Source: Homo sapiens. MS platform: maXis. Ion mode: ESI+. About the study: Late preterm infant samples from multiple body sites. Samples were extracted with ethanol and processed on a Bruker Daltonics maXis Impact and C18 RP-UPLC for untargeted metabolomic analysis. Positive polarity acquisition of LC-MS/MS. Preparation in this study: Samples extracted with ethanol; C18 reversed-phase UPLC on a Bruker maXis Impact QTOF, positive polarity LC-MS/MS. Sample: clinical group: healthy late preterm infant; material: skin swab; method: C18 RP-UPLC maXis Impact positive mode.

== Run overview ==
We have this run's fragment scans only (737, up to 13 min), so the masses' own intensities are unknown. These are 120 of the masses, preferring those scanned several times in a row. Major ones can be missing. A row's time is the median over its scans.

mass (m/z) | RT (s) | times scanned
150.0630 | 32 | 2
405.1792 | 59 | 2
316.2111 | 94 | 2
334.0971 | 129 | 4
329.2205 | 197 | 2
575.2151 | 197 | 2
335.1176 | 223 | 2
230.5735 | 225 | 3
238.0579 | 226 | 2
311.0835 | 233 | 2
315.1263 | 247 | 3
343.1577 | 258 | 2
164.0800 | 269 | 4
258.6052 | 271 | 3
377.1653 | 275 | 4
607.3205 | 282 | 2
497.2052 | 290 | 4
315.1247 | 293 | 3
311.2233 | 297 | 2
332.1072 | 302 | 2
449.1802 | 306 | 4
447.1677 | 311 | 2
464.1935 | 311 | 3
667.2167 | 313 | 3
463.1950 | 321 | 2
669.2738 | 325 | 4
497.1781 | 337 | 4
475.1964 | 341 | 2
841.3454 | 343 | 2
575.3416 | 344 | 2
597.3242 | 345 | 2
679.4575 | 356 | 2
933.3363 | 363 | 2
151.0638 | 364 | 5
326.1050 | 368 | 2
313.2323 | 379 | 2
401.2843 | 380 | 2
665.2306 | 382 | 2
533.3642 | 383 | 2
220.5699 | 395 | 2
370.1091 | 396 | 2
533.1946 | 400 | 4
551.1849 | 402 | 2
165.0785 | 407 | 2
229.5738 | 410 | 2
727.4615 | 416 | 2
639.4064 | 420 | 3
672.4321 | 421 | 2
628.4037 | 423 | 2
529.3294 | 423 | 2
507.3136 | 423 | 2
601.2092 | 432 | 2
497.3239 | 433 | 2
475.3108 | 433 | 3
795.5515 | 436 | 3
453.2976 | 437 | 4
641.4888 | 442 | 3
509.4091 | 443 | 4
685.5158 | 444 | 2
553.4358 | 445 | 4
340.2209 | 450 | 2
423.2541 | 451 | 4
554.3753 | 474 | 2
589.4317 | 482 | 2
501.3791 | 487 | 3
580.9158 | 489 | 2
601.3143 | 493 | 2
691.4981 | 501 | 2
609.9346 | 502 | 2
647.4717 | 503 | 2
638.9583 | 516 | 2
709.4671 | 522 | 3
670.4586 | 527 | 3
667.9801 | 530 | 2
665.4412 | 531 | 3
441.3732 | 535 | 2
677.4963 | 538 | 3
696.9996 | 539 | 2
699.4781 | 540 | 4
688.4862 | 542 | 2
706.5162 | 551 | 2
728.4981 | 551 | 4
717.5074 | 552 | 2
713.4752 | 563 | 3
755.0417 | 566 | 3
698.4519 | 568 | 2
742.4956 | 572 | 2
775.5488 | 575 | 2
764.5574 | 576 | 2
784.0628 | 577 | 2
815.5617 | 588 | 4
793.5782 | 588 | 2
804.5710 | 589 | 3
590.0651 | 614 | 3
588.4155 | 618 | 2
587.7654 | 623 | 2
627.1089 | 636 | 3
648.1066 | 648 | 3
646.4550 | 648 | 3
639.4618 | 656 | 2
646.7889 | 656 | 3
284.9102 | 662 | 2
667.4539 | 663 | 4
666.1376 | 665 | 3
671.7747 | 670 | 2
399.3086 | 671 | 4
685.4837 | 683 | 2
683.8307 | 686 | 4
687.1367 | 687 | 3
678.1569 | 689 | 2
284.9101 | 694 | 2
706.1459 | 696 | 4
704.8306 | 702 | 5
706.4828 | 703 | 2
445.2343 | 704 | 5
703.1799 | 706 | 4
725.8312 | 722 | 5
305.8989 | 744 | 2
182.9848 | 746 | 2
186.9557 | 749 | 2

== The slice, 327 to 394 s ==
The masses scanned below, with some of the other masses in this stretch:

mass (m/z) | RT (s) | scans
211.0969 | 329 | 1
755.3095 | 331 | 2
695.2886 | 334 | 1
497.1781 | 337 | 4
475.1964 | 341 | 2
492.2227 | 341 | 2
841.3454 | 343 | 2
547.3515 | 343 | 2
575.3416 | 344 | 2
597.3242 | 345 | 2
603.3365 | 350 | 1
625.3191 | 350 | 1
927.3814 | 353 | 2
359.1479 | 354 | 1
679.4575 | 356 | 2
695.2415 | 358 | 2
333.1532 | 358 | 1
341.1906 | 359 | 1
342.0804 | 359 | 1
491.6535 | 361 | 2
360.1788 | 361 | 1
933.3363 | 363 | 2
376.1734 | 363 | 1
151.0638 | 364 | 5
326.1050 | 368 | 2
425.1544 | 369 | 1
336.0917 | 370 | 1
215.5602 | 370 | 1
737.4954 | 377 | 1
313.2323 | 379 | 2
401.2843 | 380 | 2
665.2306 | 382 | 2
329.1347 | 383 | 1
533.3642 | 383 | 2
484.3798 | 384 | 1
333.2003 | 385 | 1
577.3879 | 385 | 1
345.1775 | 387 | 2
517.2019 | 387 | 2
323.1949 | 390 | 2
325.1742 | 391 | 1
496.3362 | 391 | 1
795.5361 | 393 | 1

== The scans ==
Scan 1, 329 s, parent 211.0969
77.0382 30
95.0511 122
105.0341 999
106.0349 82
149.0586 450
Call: [M+H]+ of C11H14O4; a weak lead is 2-(2-Hydroxyethoxy)ethyl benzoate, O=C(OCCOCCO)c1ccccc1 or something close to it. Estimated probability 0.52. Class: Benzene and substituted derivatives.
Assigned peaks:
  95.0511 C6H7O+
  105.0341 C7H5O+
  149.0586 C9H9O2+ (loss of C2H6O2)
Structure candidates for C11H14O4 [M+H]+, most likely first:
  41% 2-(2-Hydroxyethoxy)ethyl benzoate, O=C(OCCOCCO)c1ccccc1
  59% not listed

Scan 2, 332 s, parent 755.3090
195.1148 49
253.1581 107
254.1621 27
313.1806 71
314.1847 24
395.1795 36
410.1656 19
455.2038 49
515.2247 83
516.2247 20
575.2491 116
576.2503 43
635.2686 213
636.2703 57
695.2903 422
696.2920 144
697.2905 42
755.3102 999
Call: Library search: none. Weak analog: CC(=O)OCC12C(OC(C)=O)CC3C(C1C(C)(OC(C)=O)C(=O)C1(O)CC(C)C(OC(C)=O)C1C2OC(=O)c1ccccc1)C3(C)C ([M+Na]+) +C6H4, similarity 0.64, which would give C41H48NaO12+. Tentative formulas, best first: C31H51N2O19+ 0.09. Losses from the precursor: C2H4O2 to 695.2903, C6H12O6 to 575.2491.

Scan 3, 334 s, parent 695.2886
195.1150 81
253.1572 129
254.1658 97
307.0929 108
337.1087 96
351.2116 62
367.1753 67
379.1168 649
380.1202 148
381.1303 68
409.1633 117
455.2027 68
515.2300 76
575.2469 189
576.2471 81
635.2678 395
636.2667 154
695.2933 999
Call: Best ion formula, uncertain: C32H48NaO15+. Estimated probability 0.64.
Assigned peaks:
  307.0929 C17H16NaO4+
  409.1633 C22H26NaO6+
  455.2027 C24H32NaO7+
  635.2678 C30H44NaO13+ (loss of C2H4O2)
  695.2933 C32H48NaO15+ precursor

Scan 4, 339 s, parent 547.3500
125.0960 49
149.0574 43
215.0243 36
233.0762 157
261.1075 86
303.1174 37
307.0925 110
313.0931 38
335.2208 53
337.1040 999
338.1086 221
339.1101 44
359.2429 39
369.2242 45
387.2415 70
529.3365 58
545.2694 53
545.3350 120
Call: Best ion formula, uncertain: C28H51O10+. A better scan would help confirm this. Much of the strong signal is not assigned to this ion.

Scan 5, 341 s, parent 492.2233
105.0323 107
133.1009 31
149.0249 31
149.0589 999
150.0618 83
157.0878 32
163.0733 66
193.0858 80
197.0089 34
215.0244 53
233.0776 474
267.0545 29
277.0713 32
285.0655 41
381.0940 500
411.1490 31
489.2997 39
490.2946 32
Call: Ion C25H34NO9+, likely [M+NH4]+ of C25H30O9; structure open. This ion alone may not settle the call. Estimated probability 0.86.
Assigned peaks:
  105.0323 C7H5O+
  149.0589 C9H9O2+
  193.0858 C11H13O3+

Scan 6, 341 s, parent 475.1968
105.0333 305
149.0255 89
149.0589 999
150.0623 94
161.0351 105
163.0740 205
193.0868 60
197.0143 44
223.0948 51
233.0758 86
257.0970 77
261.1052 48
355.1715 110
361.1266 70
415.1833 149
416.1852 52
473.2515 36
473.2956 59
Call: Appears at about the same time as scan 5, and together they fit one molecule, C25H30O9, as [M+NH4]+ there and [M+H]+ here. The ion is then C25H31O9+.
Assigned peaks:
  105.0333 C7H5O+
  149.0589 C9H9O2+
  163.0740 C10H11O2+
  193.0868 C11H13O3+
  223.0948 C12H15O4+
  257.0970 C19H13O+
  361.1266 C19H21O7+

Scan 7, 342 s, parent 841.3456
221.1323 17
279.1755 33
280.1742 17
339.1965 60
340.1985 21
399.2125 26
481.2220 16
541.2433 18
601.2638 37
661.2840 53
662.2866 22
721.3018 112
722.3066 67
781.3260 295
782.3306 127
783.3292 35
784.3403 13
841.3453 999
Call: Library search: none. No confident formula. Losses from the precursor: C2H4O2 to 781.3260, C6H12O6 to 661.2840.

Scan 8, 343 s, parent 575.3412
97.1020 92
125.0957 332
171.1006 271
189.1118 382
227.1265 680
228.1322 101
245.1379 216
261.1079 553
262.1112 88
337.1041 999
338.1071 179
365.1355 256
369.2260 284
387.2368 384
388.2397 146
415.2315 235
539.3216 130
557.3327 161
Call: Best ion formula, uncertain: C29H51O11+. Estimated probability 0.72.
Assigned peaks:
  97.1020 C7H13+
  125.0957 C8H13O+
  171.1006 C9H15O3+
  189.1118 C9H17O4+
  227.1265 C12H19O4+
  245.1379 C12H21O5+
  369.2260 C20H33O6+
  387.2368 C20H35O7+
  415.2315 C21H35O8+
  539.3216 C29H47O9+ (loss of 2 H2O)
  557.3327 C29H49O10+ (loss of H2O)

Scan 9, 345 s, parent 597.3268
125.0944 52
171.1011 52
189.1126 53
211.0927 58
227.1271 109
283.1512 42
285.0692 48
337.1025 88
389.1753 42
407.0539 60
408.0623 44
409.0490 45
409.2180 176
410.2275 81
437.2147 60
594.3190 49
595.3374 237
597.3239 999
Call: Best ion formula, uncertain: C29H50NaO11+. This ion alone may not settle the call. Estimated probability 0.70.
Assigned peaks:
  189.1126 C9H17O4+
  211.0927 C9H16NaO4+
  389.1753 C16H30NaO9+
  437.2147 C21H34NaO8+
  597.3239 C29H50NaO11+ precursor

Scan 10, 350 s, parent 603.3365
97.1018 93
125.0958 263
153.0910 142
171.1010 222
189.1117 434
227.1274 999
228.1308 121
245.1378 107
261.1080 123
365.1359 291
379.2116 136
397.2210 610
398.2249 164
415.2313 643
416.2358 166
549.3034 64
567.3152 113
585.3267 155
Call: Best ion formula, uncertain: C30H51O12+.
Assigned peaks:
  97.1018 C7H13+
  125.0958 C8H13O+
  153.0910 C9H13O2+
  171.1010 C9H15O3+
  189.1117 C9H17O4+
  227.1274 C12H19O4+
  245.1378 C12H21O5+
  379.2116 C21H31O6+
  397.2210 C21H33O7+
  415.2313 C21H35O8+
  549.3034 C30H45O9+ (loss of 3 H2O)
  567.3152 C30H47O10+ (loss of 2 H2O)
  585.3267 C30H49O11+ (loss of H2O)

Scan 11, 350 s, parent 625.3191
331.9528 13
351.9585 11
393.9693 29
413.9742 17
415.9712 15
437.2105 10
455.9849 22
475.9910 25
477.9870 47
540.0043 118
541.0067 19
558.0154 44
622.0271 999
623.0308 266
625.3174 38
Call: Best ion formula, uncertain: C30H50NaO12+. A better scan would help confirm this. Much of the strong signal is not assigned to this ion.

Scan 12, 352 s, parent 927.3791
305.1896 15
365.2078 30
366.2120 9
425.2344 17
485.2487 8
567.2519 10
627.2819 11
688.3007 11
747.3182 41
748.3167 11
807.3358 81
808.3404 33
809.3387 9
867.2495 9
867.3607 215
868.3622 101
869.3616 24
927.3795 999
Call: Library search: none. No confident formula. Losses from the precursor: C2H4O2 to 867.3607, C6H12O6 to 747.3182.

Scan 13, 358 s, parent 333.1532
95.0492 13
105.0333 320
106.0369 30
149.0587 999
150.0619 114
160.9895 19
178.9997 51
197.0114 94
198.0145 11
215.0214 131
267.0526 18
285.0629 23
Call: Tentatively Diethylene glycol dibenzoate, O=C(OCCOCCOC(=O)c1ccccc1)c1ccccc1 (C18H18O5, [M+NH4]+). What was isolated is the M+1 isotope of that ion. Estimated probability 0.52.

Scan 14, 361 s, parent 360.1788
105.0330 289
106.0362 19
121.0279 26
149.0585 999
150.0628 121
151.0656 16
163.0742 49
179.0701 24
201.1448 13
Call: Best ion formula, uncertain: C20H26NO5+. Estimated probability 0.53.
Assigned peaks:
  105.0330 C7H5O+
  149.0585 C9H9O2+
  163.0742 C10H11O2+

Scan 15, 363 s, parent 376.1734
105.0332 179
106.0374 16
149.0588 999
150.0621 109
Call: [M+NH4]+ of C20H22O6, probably Triethylene glycol dibenzoate, O=C(OCCOCCOCCOC(=O)c1ccccc1)c1ccccc1. A better scan would help confirm this. Estimated probability 0.90.
Assigned peaks:
  105.0332 C7H5O+ benzoyl
  149.0588 C9H9O2+
Structure candidates for C20H22O6 [M+NH4]+, most likely first:
  90% Triethylene glycol dibenzoate, O=C(OCCOCCOCCOC(=O)c1ccccc1)c1ccccc1
  10% not listed

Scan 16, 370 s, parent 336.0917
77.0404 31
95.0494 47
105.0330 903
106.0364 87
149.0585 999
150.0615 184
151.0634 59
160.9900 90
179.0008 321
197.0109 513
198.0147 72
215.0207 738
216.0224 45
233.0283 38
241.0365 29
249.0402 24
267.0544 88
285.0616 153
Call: Reads as calcium adduct ion (CaC11H22NO8+). Estimated probability 0.53.

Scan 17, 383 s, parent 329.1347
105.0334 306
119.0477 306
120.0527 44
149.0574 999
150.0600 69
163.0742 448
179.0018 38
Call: Ion C19H21O5+, likely [M+H]+ of C19H20O5; structure open. A better scan would help confirm this. Estimated probability 0.71.
Assigned peaks:
  105.0334 C7H5O+
  119.0477 C8H7O+
  163.0742 C10H11O2+
Structure candidates for C19H20O5 [M+H]+, most likely first:
  38% 2-(2-benzoyloxyethoxy)ethyl 4-methylbenzoate, Cc1ccc(C(=O)OCCOCCOC(=O)c2ccccc2)cc1
  62% not listed

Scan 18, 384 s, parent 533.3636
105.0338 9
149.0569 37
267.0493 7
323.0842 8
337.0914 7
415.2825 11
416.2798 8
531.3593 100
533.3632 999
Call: Best ion formula, uncertain: C26H54NaO9+. This ion alone may not settle the call.

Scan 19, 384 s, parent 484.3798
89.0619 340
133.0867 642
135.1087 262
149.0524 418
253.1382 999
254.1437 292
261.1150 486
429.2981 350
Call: Best ion formula, uncertain: C24H54NO8+. A better scan would help confirm this. Much of the strong signal is not assigned to this ion.

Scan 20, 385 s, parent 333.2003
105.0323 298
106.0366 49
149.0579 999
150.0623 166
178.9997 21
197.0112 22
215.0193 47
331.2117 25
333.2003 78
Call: Best ion formula, uncertain: C18H30NaO4+. This ion alone may not settle the call. Estimated probability 0.61.
Assigned peaks:
  149.0579 C7H10NaO2+
  333.2003 C18H30NaO4+ precursor

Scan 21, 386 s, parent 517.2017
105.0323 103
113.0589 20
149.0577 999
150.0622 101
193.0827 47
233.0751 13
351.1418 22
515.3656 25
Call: Best ion formula, uncertain: C27H33O10+. This ion alone may not settle the call. Much of the strong signal is not assigned to this ion.

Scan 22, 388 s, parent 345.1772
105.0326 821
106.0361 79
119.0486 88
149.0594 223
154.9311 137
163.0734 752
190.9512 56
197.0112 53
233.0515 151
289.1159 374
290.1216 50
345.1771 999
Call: Best ion formula, uncertain: C15H31NaO5P+. A better scan would help confirm this. Estimated probability 0.74.
Assigned peaks:
  289.1159 C11H23NaO5P+ (loss of C4H8)
  345.1771 C15H31NaO5P+ precursor
Structure candidates for C15H31O5P [M+Na]+, most likely first:
  29% butyl 3-dibutoxyphosphorylpropanoate, CCCCOC(=O)CCP(=O)(OCCCC)OCCCC
  4% butyl 2-dibutoxyphosphorylpropanoate, CCCCOC(=O)C(C)P(=O)(OCCCC)OCCCC
  67% not listed

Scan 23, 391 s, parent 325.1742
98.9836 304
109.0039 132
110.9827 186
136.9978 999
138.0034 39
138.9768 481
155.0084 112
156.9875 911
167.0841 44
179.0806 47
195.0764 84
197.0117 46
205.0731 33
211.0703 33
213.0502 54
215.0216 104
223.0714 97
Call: Best ion formula, uncertain: C14H30O6P+. A better scan would help confirm this. Much of the strong signal is not assigned to this ion.

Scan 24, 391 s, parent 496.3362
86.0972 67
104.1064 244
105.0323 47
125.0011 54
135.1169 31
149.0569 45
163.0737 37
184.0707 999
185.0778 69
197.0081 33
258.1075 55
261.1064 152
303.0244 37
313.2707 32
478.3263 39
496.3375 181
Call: Ion formula C24H51NO7P+; adduct and structure open. A better scan would help confirm this.

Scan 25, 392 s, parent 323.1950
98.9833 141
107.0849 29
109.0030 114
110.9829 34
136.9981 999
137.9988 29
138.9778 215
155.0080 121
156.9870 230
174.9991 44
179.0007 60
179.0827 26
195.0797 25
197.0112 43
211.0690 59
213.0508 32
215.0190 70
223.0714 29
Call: Best ion formula, uncertain: C15H32O5P+. A better scan would help confirm this. Much of the strong signal is not assigned to this ion.

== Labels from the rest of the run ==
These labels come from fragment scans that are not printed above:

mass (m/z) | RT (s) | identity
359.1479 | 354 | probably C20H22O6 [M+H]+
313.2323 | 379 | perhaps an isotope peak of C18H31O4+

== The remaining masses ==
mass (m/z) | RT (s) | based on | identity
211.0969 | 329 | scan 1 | tentatively 2-(2-Hydroxyethoxy)ethyl benzoate or an isomer, C11H14O4 [M+H]+, usually a lab contaminant
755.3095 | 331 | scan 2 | unknown
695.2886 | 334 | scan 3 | tentatively C32H48NaO15+
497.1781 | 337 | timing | probably [M+Na]+ of the molecule that gives 475.1964 (C25H30O9)
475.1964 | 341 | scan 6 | probably C25H30O9 [M+H]+
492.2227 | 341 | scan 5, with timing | probably [M+NH4]+ of the molecule that gives 475.1964 (C25H30O9)
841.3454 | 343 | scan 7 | unknown
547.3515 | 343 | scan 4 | tentatively C28H51O10+ (the spectrum may be mixed)
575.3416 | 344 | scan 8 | tentatively C29H51O11+
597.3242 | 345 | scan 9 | tentatively C29H50NaO11+
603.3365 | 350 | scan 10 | tentatively C30H51O12+
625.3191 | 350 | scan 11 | tentatively C30H50NaO12+ (the spectrum may be mixed)
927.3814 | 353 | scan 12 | unknown
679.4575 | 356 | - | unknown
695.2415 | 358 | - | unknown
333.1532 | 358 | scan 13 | perhaps an isotope peak of C18H22NO5+
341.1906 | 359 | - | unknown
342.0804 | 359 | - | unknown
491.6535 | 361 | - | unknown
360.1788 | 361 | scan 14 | tentatively C20H26NO5+
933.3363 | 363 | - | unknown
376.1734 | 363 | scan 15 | likely Triethylene glycol dibenzoate, C20H22O6 [M+NH4]+, usually a lab contaminant
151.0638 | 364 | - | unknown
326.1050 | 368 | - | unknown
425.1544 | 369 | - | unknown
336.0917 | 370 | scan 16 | probably a calcium adduct ion
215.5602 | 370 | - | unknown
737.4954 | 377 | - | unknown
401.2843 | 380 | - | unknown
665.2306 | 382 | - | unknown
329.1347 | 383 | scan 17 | probably C19H20O5 [M+H]+
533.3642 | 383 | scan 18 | tentatively C26H54NaO9+
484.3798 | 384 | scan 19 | tentatively C24H54NO8+ (the spectrum may be mixed)
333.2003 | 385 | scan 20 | tentatively C18H30NaO4+
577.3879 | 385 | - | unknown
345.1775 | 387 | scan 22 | tentatively C15H31NaO5P+
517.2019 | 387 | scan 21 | tentatively C27H33O10+ (the spectrum may be mixed)
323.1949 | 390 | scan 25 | tentatively C15H32O5P+ (the spectrum may be mixed)
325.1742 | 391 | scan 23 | tentatively C14H30O6P+ (the spectrum may be mixed)
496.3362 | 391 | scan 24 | probably C24H51NO7P+
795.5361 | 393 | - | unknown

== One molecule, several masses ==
- At 341 s, 3 masses probably come from one molecule, C25H30O9: 475.1964 [M+H]+, 497.1781 [M+Na]+ and 492.2227 [M+NH4]+.